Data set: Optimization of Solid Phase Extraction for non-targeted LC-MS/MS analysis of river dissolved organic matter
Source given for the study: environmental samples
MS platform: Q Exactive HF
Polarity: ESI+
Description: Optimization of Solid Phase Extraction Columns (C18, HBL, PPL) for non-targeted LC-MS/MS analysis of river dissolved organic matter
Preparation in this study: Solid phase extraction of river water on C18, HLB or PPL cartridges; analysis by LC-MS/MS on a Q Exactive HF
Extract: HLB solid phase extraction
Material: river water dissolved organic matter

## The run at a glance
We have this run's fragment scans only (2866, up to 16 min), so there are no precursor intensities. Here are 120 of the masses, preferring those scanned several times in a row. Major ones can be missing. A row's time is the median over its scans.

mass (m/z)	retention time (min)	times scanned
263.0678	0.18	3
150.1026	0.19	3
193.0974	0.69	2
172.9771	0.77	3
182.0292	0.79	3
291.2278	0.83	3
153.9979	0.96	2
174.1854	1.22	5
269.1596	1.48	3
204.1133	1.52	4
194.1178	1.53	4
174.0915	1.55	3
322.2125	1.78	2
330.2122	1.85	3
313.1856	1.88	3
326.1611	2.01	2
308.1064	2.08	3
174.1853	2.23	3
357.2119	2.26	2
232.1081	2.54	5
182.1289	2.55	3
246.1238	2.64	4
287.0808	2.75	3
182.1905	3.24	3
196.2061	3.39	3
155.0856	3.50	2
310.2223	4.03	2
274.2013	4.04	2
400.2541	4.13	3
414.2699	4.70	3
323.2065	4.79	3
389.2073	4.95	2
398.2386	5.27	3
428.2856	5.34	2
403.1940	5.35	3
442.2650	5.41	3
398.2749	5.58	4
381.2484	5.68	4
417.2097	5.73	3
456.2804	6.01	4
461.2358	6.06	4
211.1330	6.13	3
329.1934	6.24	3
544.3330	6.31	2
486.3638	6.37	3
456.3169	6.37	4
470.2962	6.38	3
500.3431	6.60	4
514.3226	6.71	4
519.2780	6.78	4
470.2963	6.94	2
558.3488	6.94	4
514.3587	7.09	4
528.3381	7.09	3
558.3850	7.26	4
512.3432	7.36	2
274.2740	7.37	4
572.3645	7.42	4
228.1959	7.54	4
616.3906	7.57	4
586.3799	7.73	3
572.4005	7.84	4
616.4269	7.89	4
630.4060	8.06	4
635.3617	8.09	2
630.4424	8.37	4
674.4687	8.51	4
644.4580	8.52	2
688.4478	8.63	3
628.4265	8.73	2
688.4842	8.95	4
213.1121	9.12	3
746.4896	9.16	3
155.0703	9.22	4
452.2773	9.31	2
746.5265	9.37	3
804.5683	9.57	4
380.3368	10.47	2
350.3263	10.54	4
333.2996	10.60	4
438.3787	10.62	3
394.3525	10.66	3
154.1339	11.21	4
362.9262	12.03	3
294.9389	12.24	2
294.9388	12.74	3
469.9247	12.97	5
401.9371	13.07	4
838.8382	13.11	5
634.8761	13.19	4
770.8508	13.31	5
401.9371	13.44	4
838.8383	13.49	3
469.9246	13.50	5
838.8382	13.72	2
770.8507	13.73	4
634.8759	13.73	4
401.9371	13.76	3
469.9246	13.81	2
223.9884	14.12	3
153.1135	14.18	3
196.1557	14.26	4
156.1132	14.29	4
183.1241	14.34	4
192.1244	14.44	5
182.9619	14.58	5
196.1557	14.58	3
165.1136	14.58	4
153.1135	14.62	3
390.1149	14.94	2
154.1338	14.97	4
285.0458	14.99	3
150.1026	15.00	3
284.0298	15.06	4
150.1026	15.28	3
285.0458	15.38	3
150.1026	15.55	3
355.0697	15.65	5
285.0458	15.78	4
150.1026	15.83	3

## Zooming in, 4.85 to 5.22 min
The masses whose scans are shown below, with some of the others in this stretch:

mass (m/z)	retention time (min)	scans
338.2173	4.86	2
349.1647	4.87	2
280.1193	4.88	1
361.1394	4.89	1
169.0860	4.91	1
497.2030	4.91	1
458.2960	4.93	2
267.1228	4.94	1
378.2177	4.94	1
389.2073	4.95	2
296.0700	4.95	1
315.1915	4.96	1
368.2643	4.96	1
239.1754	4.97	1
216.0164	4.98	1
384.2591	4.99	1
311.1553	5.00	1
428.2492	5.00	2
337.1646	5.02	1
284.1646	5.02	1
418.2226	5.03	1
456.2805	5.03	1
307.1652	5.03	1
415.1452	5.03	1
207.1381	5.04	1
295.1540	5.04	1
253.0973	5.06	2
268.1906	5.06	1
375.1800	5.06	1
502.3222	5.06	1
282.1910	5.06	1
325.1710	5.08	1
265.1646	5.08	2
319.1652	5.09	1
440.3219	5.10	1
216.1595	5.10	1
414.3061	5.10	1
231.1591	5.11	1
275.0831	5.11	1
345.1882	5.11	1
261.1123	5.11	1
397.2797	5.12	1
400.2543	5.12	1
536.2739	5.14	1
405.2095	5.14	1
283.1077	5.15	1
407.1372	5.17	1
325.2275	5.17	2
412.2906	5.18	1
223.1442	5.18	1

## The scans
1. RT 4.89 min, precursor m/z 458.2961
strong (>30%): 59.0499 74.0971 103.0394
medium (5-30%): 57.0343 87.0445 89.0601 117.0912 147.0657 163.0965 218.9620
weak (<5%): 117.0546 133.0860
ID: The ion is C20H44NO10+.
Peaks:
163.0965 = C7H15O4+
147.0657 = C6H11O4+
133.0860 = C6H13O3+
117.0912 = C6H13O2+
117.0546 = C5H9O3+
103.0394 = C4H7O3+
89.0601 = C4H9O2+
87.0445 = C4H7O2+
59.0499 = C3H7O+
57.0343 = C3H5O+

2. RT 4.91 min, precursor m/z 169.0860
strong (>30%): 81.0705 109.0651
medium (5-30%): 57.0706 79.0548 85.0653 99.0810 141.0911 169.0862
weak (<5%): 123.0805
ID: The ion is C9H13O3+. Possibly formed in the source.
Peaks:
169.0862 = C9H13O3+ precursor
141.0911 = C8H13O2+ (loss of CO)
123.0805 = C8H11O+ (loss of CH2O2)
109.0651 = C7H9O+ (loss of C2H4O2)
99.0810 = C6H11O+ (loss of C3H2O2)
85.0653 = C5H9O+ (loss of C4H4O2)
81.0705 = C6H9+ (loss of C3H4O3)
79.0548 = C6H7+ (loss of C3H6O3)
57.0706 = C4H9+

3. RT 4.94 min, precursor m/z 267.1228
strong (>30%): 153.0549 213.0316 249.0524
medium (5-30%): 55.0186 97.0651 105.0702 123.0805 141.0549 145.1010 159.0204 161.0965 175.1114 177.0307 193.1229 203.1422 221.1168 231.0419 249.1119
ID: Likely formula C14H18O5 ([M+H]+, ion C14H19O5+).
Peaks:
249.1119 = C14H17O4+ (loss of H2O)
221.1168 = C13H17O3+ (loss of CH2O2)
193.1229 = C12H17O2+ (loss of C2H2O3)
175.1114 = C12H15O+ (loss of C2H4O4)
161.0965 = C11H13O+
153.0549 = C8H9O3+
145.1010 = C11H13+
141.0549 = C7H9O3+
123.0805 = C8H11O+
105.0702 = C8H9+
97.0651 = C6H9O+
55.0186 = C3H3O+

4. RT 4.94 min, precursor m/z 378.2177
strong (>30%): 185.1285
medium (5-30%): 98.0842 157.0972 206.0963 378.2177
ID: Likely formula C23H27N3O2 ([M+H]+, ion C23H28N3O2+). Class: Benzazepines.
Peaks:
378.2177 = C23H28N3O2+ precursor
206.0963 = C15H12N+
185.1285 = C9H17N2O2+
157.0972 = C7H13N2O2+
Candidates for C23H27N3O2 [M+H]+, with the chance of each:
O=C(O)CN1CCN(CCCN2c3ccccc3C=Cc3ccccc32)CC1 (in silico), p=0.22
none of these, p=0.78

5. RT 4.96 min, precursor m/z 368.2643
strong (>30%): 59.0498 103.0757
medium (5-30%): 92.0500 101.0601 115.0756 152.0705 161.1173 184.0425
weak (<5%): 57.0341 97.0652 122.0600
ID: Likely formula C17H34O7 ([M+NH4]+, ion C17H38NO7+).
Peaks:
161.1173 = C8H17O3+
152.0705 = C8H10NO2+
115.0756 = C6H11O2+
103.0757 = C5H11O2+
101.0601 = C5H9O2+
97.0652 = C6H9O+
59.0498 = C3H7O+
57.0341 = C3H5O+

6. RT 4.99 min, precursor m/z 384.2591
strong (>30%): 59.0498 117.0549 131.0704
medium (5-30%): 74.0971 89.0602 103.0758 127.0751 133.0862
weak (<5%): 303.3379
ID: The ion is C17H38NO8+.
Peaks:
133.0862 = C6H13O3+
131.0704 = C6H11O3+
127.0751 = C7H11O2+
117.0549 = C5H9O3+
103.0758 = C5H11O2+
89.0602 = C4H9O2+
59.0498 = C3H7O+

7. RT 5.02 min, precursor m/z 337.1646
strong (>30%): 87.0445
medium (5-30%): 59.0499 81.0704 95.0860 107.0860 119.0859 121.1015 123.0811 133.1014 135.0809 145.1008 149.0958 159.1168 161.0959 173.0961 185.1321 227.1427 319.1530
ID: Likely formula C18H24O6 ([M+H]+, ion C18H25O6+).
Peaks:
227.1427 = C16H19O+
185.1321 = C14H17+
173.0961 = C12H13O+
161.0959 = C11H13O+
159.1168 = C12H15+
149.0958 = C10H13O+
145.1008 = C11H13+
135.0809 = C9H11O+
133.1014 = C10H13+
123.0811 = C8H11O+
121.1015 = C9H13+
119.0859 = C9H11+
107.0860 = C8H11+
95.0860 = C7H11+
87.0445 = C4H7O2+
81.0704 = C6H9+
59.0499 = C3H7O+

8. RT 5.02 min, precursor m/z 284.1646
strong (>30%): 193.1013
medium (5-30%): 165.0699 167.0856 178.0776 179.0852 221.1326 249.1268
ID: The ion is C18H22NO2+. Class: Benzene and substituted derivatives.
Peaks:
249.1268 = C18H17O+ (loss of H2O + NH3)
221.1326 = C17H17+ (loss of CH5NO2)
193.1013 = C15H13+ (loss of C3H9NO2)
179.0852 = C14H11+
167.0856 = C13H11+
165.0699 = C13H9+

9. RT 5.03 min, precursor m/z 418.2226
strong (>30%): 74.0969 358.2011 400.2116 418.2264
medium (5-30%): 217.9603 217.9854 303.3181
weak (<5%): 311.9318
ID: The ion is C23H32NO6+.
Peaks:
418.2264 = C23H32NO6+ precursor
400.2116 = C23H30NO5+ (loss of H2O)
358.2011 = C21H28NO4+ (loss of C2H4O2)
74.0969 = C4H12N+

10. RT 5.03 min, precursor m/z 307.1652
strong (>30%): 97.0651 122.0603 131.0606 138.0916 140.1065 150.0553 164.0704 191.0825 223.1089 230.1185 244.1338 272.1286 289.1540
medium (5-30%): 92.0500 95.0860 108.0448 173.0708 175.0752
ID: The ion is C16H23N2O4+.
Peaks:
272.1286 = C16H18NO3+ (loss of H2O + NH3)
244.1338 = C15H18NO2+ (loss of CH5NO2)
230.1185 = C14H16NO2+ (loss of C2H7NO2)
223.1089 = C11H15N2O3+ (loss of C5H8O)
191.0825 = C10H11N2O2+
175.0752 = C11H11O2+
173.0708 = C10H9N2O+
164.0704 = C9H10NO2+
150.0553 = C8H8NO2+
140.1065 = C8H14NO+
138.0916 = C8H12NO+
131.0606 = C8H7N2+
122.0603 = C7H8NO+
108.0448 = C6H6NO+
97.0651 = C6H9O+
95.0860 = C7H11+
92.0500 = C6H6N+

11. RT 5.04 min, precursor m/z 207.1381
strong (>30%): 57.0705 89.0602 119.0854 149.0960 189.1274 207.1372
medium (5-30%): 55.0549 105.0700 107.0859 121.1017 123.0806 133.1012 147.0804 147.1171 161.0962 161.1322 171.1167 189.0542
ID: The ion is C13H19O2+.
Peaks:
207.1372 = C13H19O2+ precursor
189.1274 = C13H17O+ (loss of H2O)
171.1167 = C13H15+ (loss of 2 H2O)
161.1322 = C12H17+ (loss of CH2O2)
161.0962 = C11H13O+ (loss of C2H6O)
149.0960 = C10H13O+ (loss of C3H6O)
147.1171 = C11H15+ (loss of C2H4O2)
147.0804 = C10H11O+ (loss of C3H8O)
133.1012 = C10H13+ (loss of C3H6O2)
123.0806 = C8H11O+ (loss of C5H8O)
121.1017 = C9H13+ (loss of C4H6O2)
119.0854 = C9H11+ (loss of C4H8O2)
107.0859 = C8H11+
105.0700 = C8H9+
57.0705 = C4H9+
55.0549 = C4H7+
Candidates for C13H18O2 [M+H]+, with the chance of each:
3,5,5-trimethyl-4-[(E)-3-oxobut-1-enyl]cyclohex-3-en-1-one, CC(=O)C=CC1=C(C)CC(=O)CC1(C)C, p=0.06
4-Oxo-b-ionone, CC(=O)C=CC1=C(C)C(=O)CCC1(C)C, p=0.04
none of these, p=0.90

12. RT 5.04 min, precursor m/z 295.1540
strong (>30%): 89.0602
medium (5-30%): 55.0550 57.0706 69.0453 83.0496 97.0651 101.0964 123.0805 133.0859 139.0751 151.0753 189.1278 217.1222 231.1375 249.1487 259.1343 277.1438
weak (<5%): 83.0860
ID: Likely formula C16H22O5 ([M+H]+, ion C16H23O5+).
Peaks:
277.1438 = C16H21O4+ (loss of H2O)
249.1487 = C15H21O3+ (loss of CH2O2)
231.1375 = C15H19O2+ (loss of CH2O2 + H2O)
217.1222 = C14H17O2+ (loss of C2H6O3)
189.1278 = C13H17O+
151.0753 = C9H11O2+
139.0751 = C8H11O2+
133.0859 = C6H13O3+
123.0805 = C8H11O+
101.0964 = C6H13O+
97.0651 = C6H9O+
89.0602 = C4H9O2+
83.0860 = C6H11+
83.0496 = C5H7O+
57.0706 = C4H9+
55.0550 = C4H7+

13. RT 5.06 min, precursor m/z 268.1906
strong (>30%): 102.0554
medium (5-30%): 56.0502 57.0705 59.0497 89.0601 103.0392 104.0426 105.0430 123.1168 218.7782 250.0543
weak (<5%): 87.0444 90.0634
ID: The ion is C15H26NO3+. Class: Carboxylic acids and derivatives.
Peaks:
123.1168 = C9H15+
103.0392 = C4H7O3+
102.0554 = C4H8NO2+
87.0444 = C4H7O2+
59.0497 = C3H7O+
57.0705 = C4H9+
56.0502 = C3H6N+

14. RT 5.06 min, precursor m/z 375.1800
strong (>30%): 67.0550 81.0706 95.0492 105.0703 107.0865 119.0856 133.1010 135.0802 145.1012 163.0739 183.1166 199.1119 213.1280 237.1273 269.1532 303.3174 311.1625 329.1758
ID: Likely formula C21H26O6 ([M+H]+, ion C21H27O6+).
Peaks:
329.1758 = C20H25O4+ (loss of CH2O2)
269.1532 = C18H21O2+
237.1273 = C17H17O+
213.1280 = C15H17O+
199.1119 = C14H15O+
183.1166 = C14H15+
145.1012 = C11H13+
135.0802 = C9H11O+
133.1010 = C10H13+
119.0856 = C9H11+
107.0865 = C8H11+
105.0703 = C8H9+
95.0492 = C6H7O+
81.0706 = C6H9+
67.0550 = C5H7+
Candidates for C21H26O6 [M+H]+, with the chance of each:
CC(C)C12OC1C1OC13C1(C)CCC4=C(COC(=O)C4)C1CC1OC13C2O, p=0.16
CC1OC(=O)C2=C1C1CC3OC34C(O)C3(C(C)C)OC3C3OC34C1(C)CC2, p=0.09
CC(C)C12OC1C1OC13C1(C)CCC4=C(COC4=O)C1CC1OC13C2(C)O, p=0.08
COC1C2(C(C)C)OC2C2OC23C2(C)CCC4=C(COC4=O)C2CC2OC213, p=0.07
CC1(C)OC2CC(=O)OCC23C1CC(=O)C1(C)C2=CC(=O)OCC2CCC13, p=0.06
none of these, p=0.54

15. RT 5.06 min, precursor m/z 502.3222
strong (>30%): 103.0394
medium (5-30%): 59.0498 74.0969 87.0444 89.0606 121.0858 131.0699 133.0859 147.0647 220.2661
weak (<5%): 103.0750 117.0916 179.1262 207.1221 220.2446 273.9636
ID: Likely formula C22H44O11 ([M+NH4]+, ion C22H48NO11+).
Peaks:
207.1221 = C9H19O5+
147.0647 = C6H11O4+
133.0859 = C6H13O3+
131.0699 = C6H11O3+
121.0858 = C5H13O3+
117.0916 = C6H13O2+
103.0750 = C5H11O2+
103.0394 = C4H7O3+
89.0606 = C4H9O2+
87.0444 = C4H7O2+
59.0498 = C3H7O+
Candidates for C22H44O11 [M+NH4]+, with the chance of each:
CC(C)(C)OC(=O)COCCOCCOCCOCCOCCOCCOCCOCCO, p=0.34
COCCOCCOCCOCCOCCOCCOCCOCCOCC(=O)OC(C)C (in silico), p=0.06
none of these, p=0.60

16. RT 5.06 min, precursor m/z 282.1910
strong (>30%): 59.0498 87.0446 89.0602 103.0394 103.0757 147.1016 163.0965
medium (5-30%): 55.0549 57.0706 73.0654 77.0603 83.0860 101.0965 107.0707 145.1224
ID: Likely formula C12H24O6 ([M+NH4]+, ion C12H28NO6+). Class: Carboxylic acids and derivatives.
Peaks:
163.0965 = C7H15O4+
147.1016 = C7H15O3+
145.1224 = C8H17O2+
107.0707 = C4H11O3+
103.0757 = C5H11O2+
103.0394 = C4H7O3+
101.0965 = C6H13O+
89.0602 = C4H9O2+
87.0446 = C4H7O2+
83.0860 = C6H11+
77.0603 = C3H9O2+
73.0654 = C4H9O+
59.0498 = C3H7O+
57.0706 = C4H9+
55.0549 = C4H7+
Candidates for C12H24O6 [M+NH4]+, with the chance of each:
2-[2-[2-(2-butoxyethoxy)ethoxy]ethoxy]acetic acid, CCCCOCCOCCOCCOCC(=O)O, p=0.10
none of these, p=0.90

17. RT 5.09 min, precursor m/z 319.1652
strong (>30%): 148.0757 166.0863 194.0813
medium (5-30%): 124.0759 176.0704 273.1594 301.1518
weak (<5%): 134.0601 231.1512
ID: Likely formula C17H22N2O4 ([M+H]+, ion C17H23N2O4+).
Peaks:
273.1594 = C16H21N2O2+ (loss of CH2O2)
194.0813 = C10H12NO3+
176.0704 = C10H10NO2+
166.0863 = C9H12NO2+
148.0757 = C9H10NO+
134.0601 = C8H8NO+
124.0759 = C7H10NO+

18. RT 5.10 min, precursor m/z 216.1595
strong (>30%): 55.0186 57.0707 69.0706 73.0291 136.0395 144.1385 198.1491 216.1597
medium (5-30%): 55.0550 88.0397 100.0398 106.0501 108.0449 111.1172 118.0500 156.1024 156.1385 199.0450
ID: The ion is C11H22NO3+.
Peaks:
216.1597 = C11H22NO3+ precursor
198.1491 = C11H20NO2+ (loss of H2O)
156.1385 = C9H18NO+ (loss of C2H4O2)
156.1024 = C8H14NO2+ (loss of C3H8O)
144.1385 = C8H18NO+ (loss of C3H4O2)
118.0500 = C4H8NO3+ (loss of C7H14)
111.1172 = C8H15+
108.0449 = C6H6NO+
106.0501 = C3H8NO3+
100.0398 = C4H6NO2+
88.0397 = C3H6NO2+
73.0291 = C3H5O2+
69.0706 = C5H9+
57.0707 = C4H9+
55.0550 = C4H7+
55.0186 = C3H3O+

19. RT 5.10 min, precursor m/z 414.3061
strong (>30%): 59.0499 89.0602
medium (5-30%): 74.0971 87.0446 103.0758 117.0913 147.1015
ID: Likely formula C19H40O8 ([M+NH4]+, ion C19H44NO8+). Class: Organooxygen compounds.
Peaks:
147.1015 = C7H15O3+
117.0913 = C6H13O2+
103.0758 = C5H11O2+
89.0602 = C4H9O2+
87.0446 = C4H7O2+
59.0499 = C3H7O+
Candidates for C19H40O8 [M+NH4]+, with the chance of each:
CC(CO)OCC(C)OCC(C)OCC(C)OCC(C)OCCOCCO (in silico), p=0.08
CC(O)COC(C)COC(C)COC(C)COC(C)COCCOCCO (in silico), p=0.03
none of these, p=0.89

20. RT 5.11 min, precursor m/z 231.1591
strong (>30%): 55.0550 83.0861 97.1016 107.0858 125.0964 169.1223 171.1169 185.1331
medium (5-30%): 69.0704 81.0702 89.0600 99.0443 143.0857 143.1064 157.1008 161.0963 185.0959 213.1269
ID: The ion is C12H23O4+.
Peaks:
169.1223 = C10H17O2+ (loss of C2H6O2)
161.0963 = C11H13O+
143.1064 = C8H15O2+ (loss of C4H8O2)
143.0857 = C11H11+
125.0964 = C8H13O+
107.0858 = C8H11+
99.0443 = C5H7O2+
97.1016 = C7H13+
89.0600 = C4H9O2+
83.0861 = C6H11+
81.0702 = C6H9+
69.0704 = C5H9+
55.0550 = C4H7+

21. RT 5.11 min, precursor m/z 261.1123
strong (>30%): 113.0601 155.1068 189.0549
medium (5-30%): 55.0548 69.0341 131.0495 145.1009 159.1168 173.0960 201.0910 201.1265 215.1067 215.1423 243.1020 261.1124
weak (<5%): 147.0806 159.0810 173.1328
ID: The ion is C15H17O4+. Class: Coumarins and derivatives.
Peaks:
261.1124 = C15H17O4+ precursor
243.1020 = C15H15O3+ (loss of H2O)
215.1067 = C14H15O2+ (loss of CH2O2)
201.0910 = C13H13O2+ (loss of C2H4O2)
189.0549 = C11H9O3+ (loss of C4H8O)
173.1328 = C13H17+ (loss of C2O4)
173.0960 = C12H13O+ (loss of C3H4O3)
159.1168 = C12H15+
159.0810 = C11H11O+
147.0806 = C10H11O+
145.1009 = C11H13+
131.0495 = C9H7O+
113.0601 = C6H9O2+
69.0341 = C4H5O+
55.0548 = C4H7+

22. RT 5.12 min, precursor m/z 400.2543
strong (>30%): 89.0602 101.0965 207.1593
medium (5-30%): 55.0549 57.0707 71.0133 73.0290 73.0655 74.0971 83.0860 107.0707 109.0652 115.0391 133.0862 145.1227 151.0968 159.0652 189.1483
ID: The ion is C17H38NO9+. Another ion of the same compound would help confirm this.
Peaks:
207.1593 = C10H23O4+
189.1483 = C10H21O3+
159.0652 = C7H11O4+
151.0968 = C6H15O4+
145.1227 = C8H17O2+
133.0862 = C6H13O3+
115.0391 = C5H7O3+
109.0652 = C7H9O+
107.0707 = C4H11O3+
101.0965 = C6H13O+
89.0602 = C4H9O2+
83.0860 = C6H11+
74.0971 = C4H12N+
73.0655 = C4H9O+
73.0290 = C3H5O2+
71.0133 = C3H3O2+
57.0707 = C4H9+
55.0549 = C4H7+

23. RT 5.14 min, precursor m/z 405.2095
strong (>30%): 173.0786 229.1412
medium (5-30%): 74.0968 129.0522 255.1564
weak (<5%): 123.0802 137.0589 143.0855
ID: Small ions: 74.0968 C4H12N+. Ranked ion formulas (unconfirmed): C17H34NaO9+ 0.28.

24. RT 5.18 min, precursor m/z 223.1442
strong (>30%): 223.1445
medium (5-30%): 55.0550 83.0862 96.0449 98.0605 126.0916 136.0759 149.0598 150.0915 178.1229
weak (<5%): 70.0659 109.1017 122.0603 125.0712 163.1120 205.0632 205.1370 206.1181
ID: The ion is C12H19N2O2+.
Peaks:
223.1445 = C12H19N2O2+ precursor
206.1181 = C12H16NO2+ (loss of NH3)
178.1229 = C11H16NO+ (loss of CH3NO)
163.1120 = C11H15O+ (loss of CH4N2O)
150.0915 = C9H12NO+ (loss of C3H7NO)
149.0598 = C9H9O2+ (loss of C3H10N2)
136.0759 = C8H10NO+ (loss of C4H9NO)
126.0916 = C7H12NO+ (loss of C5H7NO)
125.0712 = C6H9N2O+ (loss of C6H10O)
122.0603 = C7H8NO+
109.1017 = C8H13+
98.0605 = C5H8NO+
96.0449 = C5H6NO+
83.0862 = C6H11+
70.0659 = C4H8N+
55.0550 = C4H7+

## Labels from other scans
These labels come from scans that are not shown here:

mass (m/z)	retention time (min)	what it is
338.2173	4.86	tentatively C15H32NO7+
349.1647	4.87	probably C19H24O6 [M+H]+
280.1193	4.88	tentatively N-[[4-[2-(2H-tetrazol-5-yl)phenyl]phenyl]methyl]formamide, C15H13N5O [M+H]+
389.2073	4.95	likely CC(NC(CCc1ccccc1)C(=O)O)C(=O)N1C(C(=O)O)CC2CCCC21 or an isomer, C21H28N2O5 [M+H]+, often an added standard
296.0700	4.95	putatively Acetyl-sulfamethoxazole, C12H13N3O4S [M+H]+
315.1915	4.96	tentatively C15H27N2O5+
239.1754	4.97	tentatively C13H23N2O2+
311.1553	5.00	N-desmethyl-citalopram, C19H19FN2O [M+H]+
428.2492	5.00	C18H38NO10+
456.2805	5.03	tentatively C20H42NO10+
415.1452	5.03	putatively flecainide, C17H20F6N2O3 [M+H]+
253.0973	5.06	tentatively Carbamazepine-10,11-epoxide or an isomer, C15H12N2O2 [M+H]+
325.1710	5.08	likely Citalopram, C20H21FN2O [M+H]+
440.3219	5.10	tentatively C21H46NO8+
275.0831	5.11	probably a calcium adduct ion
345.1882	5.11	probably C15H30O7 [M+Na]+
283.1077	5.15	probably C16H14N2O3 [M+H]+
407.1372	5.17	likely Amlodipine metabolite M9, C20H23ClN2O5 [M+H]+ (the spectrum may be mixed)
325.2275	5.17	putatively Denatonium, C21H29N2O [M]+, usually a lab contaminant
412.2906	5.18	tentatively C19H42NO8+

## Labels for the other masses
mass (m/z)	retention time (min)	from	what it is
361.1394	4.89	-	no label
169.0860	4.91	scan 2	C9H13O3+
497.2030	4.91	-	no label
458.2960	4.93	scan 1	C20H44NO10+, in a PEG-type series, so probably a contaminant
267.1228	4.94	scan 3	probably C14H18O5 [M+H]+
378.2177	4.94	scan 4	probably C23H27N3O2 [M+H]+
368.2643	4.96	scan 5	probably C17H34O7 [M+NH4]+
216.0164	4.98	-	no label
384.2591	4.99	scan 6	C17H38NO8+, in a PEG-type series, so probably a contaminant
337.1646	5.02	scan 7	probably C18H24O6 [M+H]+
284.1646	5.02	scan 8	C18H22NO2+
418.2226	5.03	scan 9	C23H32NO6+
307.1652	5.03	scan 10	C16H23N2O4+
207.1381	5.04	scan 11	C13H19O2+
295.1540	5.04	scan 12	probably C16H22O5 [M+H]+
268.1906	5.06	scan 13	C15H26NO3+
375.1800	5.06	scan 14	probably C21H26O6 [M+H]+
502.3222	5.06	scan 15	probably C22H44O11 [M+NH4]+, in a PEG-type series, so probably a contaminant
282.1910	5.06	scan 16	probably C12H24O6 [M+NH4]+
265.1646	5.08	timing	probably [M+H]+ of the molecule that gives 282.1910 (C12H24O6)
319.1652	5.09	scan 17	probably C17H22N2O4 [M+H]+
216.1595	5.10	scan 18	C11H22NO3+
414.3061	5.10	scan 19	probably C19H40O8 [M+NH4]+, in a PEG-type series, so probably a contaminant
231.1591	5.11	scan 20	C12H23O4+
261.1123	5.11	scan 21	C15H17O4+
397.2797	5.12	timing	probably [M+H]+ of the molecule that gives 414.3061 (C19H40O8), in a PEG-type series, so probably a contaminant
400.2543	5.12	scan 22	probably C17H38NO9+
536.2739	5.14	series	probably a PEG-type polymer or detergent, one of a series with steps of C2H4O
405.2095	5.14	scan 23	no label
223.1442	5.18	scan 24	C12H19N2O2+

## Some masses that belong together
- At 5.06 min, 2 masses probably come from one molecule, C12H24O6: 282.1910 [M+NH4]+ and 265.1646 [M+H]+.
- At 5.10 min, 2 masses probably come from one molecule, C19H40O8, in a PEG-type series, so probably a contaminant: 414.3061 [M+NH4]+ and 397.2797 [M+H]+.